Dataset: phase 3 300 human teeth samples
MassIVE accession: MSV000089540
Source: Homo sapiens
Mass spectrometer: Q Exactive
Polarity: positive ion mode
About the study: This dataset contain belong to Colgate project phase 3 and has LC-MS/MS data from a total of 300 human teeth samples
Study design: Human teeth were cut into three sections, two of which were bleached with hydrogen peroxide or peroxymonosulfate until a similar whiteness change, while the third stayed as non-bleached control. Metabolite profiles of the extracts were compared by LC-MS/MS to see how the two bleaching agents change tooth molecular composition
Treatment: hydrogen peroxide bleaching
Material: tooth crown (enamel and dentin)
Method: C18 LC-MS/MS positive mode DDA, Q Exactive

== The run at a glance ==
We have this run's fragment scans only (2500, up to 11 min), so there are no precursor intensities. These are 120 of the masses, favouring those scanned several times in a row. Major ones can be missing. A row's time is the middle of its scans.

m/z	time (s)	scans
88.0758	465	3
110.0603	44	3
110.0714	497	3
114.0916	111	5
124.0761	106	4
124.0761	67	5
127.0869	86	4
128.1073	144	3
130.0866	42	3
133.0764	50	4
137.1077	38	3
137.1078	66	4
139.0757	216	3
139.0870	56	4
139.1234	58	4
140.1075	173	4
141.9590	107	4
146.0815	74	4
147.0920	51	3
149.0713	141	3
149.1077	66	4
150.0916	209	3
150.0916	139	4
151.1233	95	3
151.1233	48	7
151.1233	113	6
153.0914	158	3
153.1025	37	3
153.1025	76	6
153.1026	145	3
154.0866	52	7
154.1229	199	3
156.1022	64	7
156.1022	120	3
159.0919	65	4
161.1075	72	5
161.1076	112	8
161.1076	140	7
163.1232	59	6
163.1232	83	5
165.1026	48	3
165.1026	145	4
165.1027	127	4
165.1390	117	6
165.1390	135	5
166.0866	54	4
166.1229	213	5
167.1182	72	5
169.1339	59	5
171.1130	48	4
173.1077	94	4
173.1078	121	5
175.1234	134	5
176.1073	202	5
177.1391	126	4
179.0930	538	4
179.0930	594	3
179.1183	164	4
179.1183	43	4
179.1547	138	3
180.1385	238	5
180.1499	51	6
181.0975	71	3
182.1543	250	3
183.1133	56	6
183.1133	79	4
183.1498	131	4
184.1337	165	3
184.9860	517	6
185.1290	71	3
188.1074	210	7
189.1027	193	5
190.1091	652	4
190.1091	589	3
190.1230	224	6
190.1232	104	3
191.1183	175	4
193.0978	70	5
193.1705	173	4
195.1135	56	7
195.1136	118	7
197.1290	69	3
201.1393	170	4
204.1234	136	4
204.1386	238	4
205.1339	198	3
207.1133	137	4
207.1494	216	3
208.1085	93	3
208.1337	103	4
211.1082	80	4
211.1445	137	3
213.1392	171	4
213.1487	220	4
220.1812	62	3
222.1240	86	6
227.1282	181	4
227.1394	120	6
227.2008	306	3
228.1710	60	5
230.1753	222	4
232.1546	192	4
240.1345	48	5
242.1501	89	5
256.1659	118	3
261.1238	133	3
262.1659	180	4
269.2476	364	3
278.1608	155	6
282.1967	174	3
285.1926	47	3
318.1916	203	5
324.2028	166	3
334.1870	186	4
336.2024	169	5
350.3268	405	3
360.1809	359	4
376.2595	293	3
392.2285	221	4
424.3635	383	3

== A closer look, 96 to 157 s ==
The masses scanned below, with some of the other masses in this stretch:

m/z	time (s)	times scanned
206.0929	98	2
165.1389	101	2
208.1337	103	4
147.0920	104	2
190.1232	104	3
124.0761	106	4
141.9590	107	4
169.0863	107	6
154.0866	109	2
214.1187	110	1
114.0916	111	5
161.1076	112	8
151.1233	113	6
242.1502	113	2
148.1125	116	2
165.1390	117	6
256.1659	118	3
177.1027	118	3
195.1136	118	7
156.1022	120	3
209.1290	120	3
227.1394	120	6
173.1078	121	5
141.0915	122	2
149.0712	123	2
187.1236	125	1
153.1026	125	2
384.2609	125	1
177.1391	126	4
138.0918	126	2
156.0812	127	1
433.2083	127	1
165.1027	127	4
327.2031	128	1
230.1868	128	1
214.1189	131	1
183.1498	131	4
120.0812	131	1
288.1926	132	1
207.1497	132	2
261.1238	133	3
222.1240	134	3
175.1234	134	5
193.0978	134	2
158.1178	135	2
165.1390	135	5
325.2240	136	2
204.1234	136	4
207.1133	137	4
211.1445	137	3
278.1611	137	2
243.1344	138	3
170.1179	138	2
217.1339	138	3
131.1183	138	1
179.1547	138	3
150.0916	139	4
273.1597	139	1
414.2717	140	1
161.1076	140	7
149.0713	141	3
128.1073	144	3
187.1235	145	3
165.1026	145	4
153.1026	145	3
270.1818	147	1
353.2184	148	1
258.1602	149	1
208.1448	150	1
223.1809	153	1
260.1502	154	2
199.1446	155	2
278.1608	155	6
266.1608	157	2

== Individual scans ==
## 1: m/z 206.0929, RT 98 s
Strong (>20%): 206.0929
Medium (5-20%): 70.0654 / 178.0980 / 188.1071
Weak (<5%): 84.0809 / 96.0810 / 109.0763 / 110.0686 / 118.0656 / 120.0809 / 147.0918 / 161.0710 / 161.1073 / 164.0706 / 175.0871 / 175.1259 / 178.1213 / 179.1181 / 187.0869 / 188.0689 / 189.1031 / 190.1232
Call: Losses from the precursor: CO to 178.0980, CH3NO to 161.0710. Tentative composition C10H12N3O2+. Another ion of the same compound would help confirm this.

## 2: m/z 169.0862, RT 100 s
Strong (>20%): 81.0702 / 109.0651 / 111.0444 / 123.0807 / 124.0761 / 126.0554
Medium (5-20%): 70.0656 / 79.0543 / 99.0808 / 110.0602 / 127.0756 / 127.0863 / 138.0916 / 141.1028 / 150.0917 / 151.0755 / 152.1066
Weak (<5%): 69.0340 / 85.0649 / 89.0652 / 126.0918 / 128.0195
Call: Losses from the precursor: H2O to 151.0755, C2H2O to 127.0756, CH2O2 to 123.0807, C2H4O2 to 109.0651. C9H13O3+; most likely C9H12O3 as [M+H]+. No structure assigned.

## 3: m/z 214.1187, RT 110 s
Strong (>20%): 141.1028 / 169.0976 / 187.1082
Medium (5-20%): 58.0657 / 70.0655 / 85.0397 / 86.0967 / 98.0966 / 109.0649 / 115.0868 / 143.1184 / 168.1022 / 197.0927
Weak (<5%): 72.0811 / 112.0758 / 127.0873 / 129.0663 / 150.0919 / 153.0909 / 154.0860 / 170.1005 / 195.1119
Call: Losses from the precursor: HCN to 187.1082, CH3NO to 169.0976. [M+H]+ of C9H15N3O3; a weak lead is 2-[4-(2-methylpropyl)-2,5-dioxoimidazolidin-1-yl]acetamide, CC(C)CC1NC(=O)N(CC(N)=O)C1=O or something close to it.
Candidates for C9H15N3O3 [M+H]+, with the chance of each:
2-[4-(2-methylpropyl)-2,5-dioxoimidazolidin-1-yl]acetamide, CC(C)CC1NC(=O)N(CC(N)=O)C1=O (23%)
other (77%)

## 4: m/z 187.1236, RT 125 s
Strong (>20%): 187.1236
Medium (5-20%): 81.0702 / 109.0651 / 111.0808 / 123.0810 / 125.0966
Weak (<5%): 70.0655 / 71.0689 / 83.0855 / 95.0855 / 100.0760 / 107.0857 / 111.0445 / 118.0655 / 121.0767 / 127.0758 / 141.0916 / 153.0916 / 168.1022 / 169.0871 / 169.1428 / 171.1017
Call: Tentative composition C12H15N2+. Another ion of the same compound would help confirm this.

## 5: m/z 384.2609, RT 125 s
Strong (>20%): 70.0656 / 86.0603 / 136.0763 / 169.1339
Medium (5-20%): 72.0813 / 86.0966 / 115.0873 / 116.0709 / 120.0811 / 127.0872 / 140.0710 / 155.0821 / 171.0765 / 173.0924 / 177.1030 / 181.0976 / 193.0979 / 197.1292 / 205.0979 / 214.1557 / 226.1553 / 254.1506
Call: Tentative composition C18H34N5O4+.
Candidates for C18H33N5O4 [M+H]+, with the chance of each:
CC(=O)NC(CCCCN)C(=O)N1CCCC1C(=O)NC(C(N)=O)C(C)C (20%)
CCC(C)C(NC(=O)C(NC(=O)C1CCCN1C(=O)CN)C(C)C)C(N)=O (in silico) (3%)
other (77%)

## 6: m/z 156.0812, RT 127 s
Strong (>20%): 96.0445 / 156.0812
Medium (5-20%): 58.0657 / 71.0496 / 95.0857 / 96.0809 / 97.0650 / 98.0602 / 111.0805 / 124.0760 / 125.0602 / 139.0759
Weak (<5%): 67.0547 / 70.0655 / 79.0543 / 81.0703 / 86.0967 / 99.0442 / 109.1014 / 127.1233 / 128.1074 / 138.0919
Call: Formula: undetermined. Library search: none.

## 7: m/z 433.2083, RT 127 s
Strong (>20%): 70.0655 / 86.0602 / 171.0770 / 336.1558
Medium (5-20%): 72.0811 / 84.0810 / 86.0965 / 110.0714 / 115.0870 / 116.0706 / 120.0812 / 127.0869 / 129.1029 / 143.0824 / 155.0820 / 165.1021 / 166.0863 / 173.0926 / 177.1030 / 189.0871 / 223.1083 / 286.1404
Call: C21H29N4O6+; most likely C21H28N4O6 as [M+H]+. No structure assigned.
Candidates for C21H28N4O6 [M+H]+, with the chance of each:
O=C(CNC(=O)C1CC(O)CN1C(=O)C1CCCN1)NC(Cc1ccccc1)C(=O)O (in silico) (21%)
other (79%)

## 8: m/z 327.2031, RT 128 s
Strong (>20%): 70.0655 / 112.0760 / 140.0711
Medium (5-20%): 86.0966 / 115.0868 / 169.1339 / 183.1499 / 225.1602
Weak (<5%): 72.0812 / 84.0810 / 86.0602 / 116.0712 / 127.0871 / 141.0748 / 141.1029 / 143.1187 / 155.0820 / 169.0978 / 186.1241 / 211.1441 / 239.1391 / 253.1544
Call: C15H27N4O4+; most likely C15H26N4O4 as [M+H]+. No structure assigned. Likely class: Polypeptides.

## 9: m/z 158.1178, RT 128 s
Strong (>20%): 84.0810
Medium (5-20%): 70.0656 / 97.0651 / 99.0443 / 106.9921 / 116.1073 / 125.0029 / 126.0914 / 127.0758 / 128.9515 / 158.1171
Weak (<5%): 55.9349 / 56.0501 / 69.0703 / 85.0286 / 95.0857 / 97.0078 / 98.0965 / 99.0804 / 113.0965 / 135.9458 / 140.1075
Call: The ion is C8H16NO2+.

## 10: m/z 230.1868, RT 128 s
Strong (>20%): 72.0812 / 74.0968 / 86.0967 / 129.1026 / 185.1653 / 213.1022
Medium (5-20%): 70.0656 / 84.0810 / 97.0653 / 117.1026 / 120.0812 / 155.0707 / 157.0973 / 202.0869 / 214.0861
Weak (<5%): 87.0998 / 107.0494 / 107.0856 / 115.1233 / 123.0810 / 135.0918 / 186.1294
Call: C11H24N3O2+; most likely C11H23N3O2 as [M+H]+. No structure assigned. Likely class: Carboxylic acids and derivatives.

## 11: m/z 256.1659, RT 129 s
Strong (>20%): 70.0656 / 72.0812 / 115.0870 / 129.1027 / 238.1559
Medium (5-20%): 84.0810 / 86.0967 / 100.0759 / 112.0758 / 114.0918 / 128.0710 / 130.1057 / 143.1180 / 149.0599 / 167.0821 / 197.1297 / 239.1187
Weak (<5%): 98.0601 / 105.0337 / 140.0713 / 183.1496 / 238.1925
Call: C12H22N3O3+; most likely C12H21N3O3 as [M+H]+. No structure assigned.

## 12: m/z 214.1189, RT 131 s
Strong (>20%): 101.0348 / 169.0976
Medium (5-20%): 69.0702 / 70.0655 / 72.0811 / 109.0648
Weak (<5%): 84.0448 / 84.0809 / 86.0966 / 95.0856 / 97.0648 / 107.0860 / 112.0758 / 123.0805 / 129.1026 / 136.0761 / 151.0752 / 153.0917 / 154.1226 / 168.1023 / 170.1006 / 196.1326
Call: C9H16N3O3+; most likely C9H15N3O3 as [M+H]+. No structure assigned. Likely class: Carboxylic acids and derivatives.

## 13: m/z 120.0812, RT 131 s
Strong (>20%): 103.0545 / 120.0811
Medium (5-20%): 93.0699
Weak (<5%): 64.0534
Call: The ion is C8H10N+.

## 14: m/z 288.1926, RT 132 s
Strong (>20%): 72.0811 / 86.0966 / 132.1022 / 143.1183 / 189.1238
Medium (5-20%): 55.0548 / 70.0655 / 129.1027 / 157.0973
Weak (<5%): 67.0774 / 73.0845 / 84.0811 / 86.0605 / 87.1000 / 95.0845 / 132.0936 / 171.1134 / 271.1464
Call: C13H26N3O4+; most likely C13H25N3O4 as [M+H]+. No structure assigned. Likely class: Polypeptides.
Candidates for C13H25N3O4 [M+H]+, with the chance of each:
Val-Gly-Ile, CCC(C)C(NC(=O)CNC(=O)C(N)C(C)C)C(=O)O (36%)
Val-Gly-Leu, CC(C)CC(NC(=O)CNC(=O)C(N)C(C)C)C(=O)O (9%)
other (55%)

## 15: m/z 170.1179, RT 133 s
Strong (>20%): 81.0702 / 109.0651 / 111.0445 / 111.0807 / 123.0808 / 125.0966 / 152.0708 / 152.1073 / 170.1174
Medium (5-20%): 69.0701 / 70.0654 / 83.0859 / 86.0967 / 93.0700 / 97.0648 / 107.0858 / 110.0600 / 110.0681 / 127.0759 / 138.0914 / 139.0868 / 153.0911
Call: The ion is C9H16NO2+.

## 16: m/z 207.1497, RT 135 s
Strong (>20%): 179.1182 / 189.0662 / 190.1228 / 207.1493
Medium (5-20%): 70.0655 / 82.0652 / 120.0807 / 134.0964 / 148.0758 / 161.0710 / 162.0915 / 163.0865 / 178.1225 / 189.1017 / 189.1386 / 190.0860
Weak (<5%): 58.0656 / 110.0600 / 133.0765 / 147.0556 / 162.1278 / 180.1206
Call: The ion is C12H19N2O+.

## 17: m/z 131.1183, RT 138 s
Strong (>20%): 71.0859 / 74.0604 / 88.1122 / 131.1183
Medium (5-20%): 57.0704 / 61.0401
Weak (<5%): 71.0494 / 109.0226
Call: C6H15N2O+; most likely C6H14N2O as [M+H]+. No structure assigned. Likely class: Organic carbonic acids and derivatives.
Candidates for C6H14N2O [M+H]+, with the chance of each:
pentylurea, CCCCCNC(N)=O (21%)
3-methylbutylurea, CC(C)CCNC(N)=O (4%)
other (75%)

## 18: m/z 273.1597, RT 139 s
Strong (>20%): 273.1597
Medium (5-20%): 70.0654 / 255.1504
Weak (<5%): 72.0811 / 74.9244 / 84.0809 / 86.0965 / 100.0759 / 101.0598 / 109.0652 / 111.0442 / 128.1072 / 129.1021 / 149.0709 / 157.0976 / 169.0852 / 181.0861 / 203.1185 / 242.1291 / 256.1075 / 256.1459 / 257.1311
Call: Tentative composition C16H21N2O2+.

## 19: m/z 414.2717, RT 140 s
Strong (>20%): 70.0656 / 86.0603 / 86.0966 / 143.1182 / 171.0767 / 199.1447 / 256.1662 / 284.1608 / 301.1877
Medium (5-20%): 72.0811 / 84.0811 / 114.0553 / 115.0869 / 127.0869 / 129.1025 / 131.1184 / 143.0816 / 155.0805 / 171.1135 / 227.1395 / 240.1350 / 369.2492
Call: C19H36N5O5+; most likely C19H35N5O5 as [M+H]+. No structure assigned.

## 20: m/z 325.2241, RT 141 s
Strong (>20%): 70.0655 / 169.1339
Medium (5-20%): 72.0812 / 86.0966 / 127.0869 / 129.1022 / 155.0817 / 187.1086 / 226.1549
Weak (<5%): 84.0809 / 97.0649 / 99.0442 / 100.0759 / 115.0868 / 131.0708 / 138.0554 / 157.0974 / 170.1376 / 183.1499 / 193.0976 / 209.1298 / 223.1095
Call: C16H29N4O3+; most likely C16H28N4O3 as [M+H]+. No structure assigned.

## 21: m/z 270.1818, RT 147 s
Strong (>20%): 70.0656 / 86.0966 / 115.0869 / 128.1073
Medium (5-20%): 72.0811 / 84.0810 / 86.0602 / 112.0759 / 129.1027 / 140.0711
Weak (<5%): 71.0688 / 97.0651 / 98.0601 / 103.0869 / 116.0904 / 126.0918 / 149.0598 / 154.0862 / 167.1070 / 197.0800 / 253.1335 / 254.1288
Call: C13H24N3O3+; most likely C13H23N3O3 as [M+H]+. No structure assigned. Likely class: Carboxylic acids and derivatives.

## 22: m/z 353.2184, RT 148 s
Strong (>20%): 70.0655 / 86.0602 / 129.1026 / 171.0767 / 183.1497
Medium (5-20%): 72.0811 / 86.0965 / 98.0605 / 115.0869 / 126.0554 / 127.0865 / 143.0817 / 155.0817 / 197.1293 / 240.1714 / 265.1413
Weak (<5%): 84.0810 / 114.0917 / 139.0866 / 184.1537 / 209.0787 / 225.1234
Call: C17H29N4O4+; most likely C17H28N4O4 as [M+H]+. No structure assigned. Likely class: Carboxylic acids and derivatives.

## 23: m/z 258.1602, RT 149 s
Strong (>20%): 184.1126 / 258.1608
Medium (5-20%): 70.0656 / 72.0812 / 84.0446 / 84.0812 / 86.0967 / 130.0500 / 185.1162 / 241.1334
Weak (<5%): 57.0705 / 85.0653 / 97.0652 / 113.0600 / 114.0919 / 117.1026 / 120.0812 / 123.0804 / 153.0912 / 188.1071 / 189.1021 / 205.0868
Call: Tentative composition C15H20N3O+.

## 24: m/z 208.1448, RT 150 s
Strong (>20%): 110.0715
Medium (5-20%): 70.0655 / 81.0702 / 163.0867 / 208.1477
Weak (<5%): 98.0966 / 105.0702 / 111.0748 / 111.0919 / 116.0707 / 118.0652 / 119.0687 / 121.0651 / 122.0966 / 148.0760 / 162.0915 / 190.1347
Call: C11H18N3O+; most likely C11H17N3O as [M+H]+. No structure assigned.

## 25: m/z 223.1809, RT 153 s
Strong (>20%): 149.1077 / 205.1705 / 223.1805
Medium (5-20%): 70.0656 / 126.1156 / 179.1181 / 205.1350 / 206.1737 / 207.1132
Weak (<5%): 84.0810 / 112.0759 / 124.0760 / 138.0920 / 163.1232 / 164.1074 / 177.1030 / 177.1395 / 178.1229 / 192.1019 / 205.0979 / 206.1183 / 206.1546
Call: C13H23N2O+; most likely C13H22N2O as [M+H]+. No structure assigned.

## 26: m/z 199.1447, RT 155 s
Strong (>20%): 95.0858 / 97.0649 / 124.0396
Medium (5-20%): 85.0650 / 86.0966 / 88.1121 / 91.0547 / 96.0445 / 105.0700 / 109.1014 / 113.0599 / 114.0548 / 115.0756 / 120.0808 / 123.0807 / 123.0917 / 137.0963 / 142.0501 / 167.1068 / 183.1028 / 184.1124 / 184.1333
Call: The ion is C10H19N2O2+. Likely class: Carboxylic acids and derivatives. A better scan would help confirm this.

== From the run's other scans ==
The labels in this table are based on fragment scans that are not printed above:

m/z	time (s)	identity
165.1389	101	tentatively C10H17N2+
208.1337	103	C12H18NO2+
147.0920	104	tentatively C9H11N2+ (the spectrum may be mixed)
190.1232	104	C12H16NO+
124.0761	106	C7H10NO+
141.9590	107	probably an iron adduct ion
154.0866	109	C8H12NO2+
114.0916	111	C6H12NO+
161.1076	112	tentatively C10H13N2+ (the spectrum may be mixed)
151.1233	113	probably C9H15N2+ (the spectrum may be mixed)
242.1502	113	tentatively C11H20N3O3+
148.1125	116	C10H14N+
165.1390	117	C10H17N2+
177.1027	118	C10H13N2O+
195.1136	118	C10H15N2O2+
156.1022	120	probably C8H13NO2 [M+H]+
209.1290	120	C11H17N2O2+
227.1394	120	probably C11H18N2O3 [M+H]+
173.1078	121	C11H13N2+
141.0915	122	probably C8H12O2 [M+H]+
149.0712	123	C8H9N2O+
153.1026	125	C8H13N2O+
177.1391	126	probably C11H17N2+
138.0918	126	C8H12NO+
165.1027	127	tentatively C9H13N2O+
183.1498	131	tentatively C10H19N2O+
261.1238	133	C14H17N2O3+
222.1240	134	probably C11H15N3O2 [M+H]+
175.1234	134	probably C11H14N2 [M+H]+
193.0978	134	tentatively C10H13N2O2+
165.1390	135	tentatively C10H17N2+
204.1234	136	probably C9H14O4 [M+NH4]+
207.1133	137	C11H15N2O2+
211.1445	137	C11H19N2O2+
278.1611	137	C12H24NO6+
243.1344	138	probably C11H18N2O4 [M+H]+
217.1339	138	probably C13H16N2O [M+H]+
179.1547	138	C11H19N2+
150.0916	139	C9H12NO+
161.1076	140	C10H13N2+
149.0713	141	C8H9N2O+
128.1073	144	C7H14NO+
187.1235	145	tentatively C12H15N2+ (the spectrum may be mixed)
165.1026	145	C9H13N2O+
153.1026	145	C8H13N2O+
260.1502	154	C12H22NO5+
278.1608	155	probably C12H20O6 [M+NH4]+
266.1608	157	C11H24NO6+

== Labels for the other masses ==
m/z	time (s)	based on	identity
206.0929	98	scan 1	tentatively C10H12N3O2+
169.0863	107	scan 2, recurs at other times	probably C9H12O3 [M+H]+ (perhaps background, or a peak's tail)
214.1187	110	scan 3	tentatively 2-[4-(2-methylpropyl)-2,5-dioxoimidazolidin-1-yl]acetamide or an isomer, C9H15N3O3 [M+H]+
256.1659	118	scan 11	probably C12H21N3O3 [M+H]+
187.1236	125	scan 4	tentatively C12H15N2+
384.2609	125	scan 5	tentatively C18H34N5O4+
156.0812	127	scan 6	unassigned
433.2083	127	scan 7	probably C21H28N4O6 [M+H]+
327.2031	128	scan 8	probably C15H26N4O4 [M+H]+
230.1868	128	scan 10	probably C11H23N3O2 [M+H]+
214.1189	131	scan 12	probably C9H15N3O3 [M+H]+
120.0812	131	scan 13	C8H10N+
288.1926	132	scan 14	probably C13H25N3O4 [M+H]+
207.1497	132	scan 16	C12H19N2O+
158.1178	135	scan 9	C8H16NO2+
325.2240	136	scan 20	probably C16H28N4O3 [M+H]+
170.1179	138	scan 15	C9H16NO2+
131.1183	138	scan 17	probably C6H14N2O [M+H]+
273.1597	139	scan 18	tentatively C16H21N2O2+
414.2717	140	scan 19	probably C19H35N5O5 [M+H]+
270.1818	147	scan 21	probably C13H23N3O3 [M+H]+
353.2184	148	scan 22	probably C17H28N4O4 [M+H]+
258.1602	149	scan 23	tentatively C15H20N3O+
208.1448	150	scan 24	probably C11H17N3O [M+H]+
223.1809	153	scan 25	probably C13H22N2O [M+H]+
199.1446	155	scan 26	probably C10H19N2O2+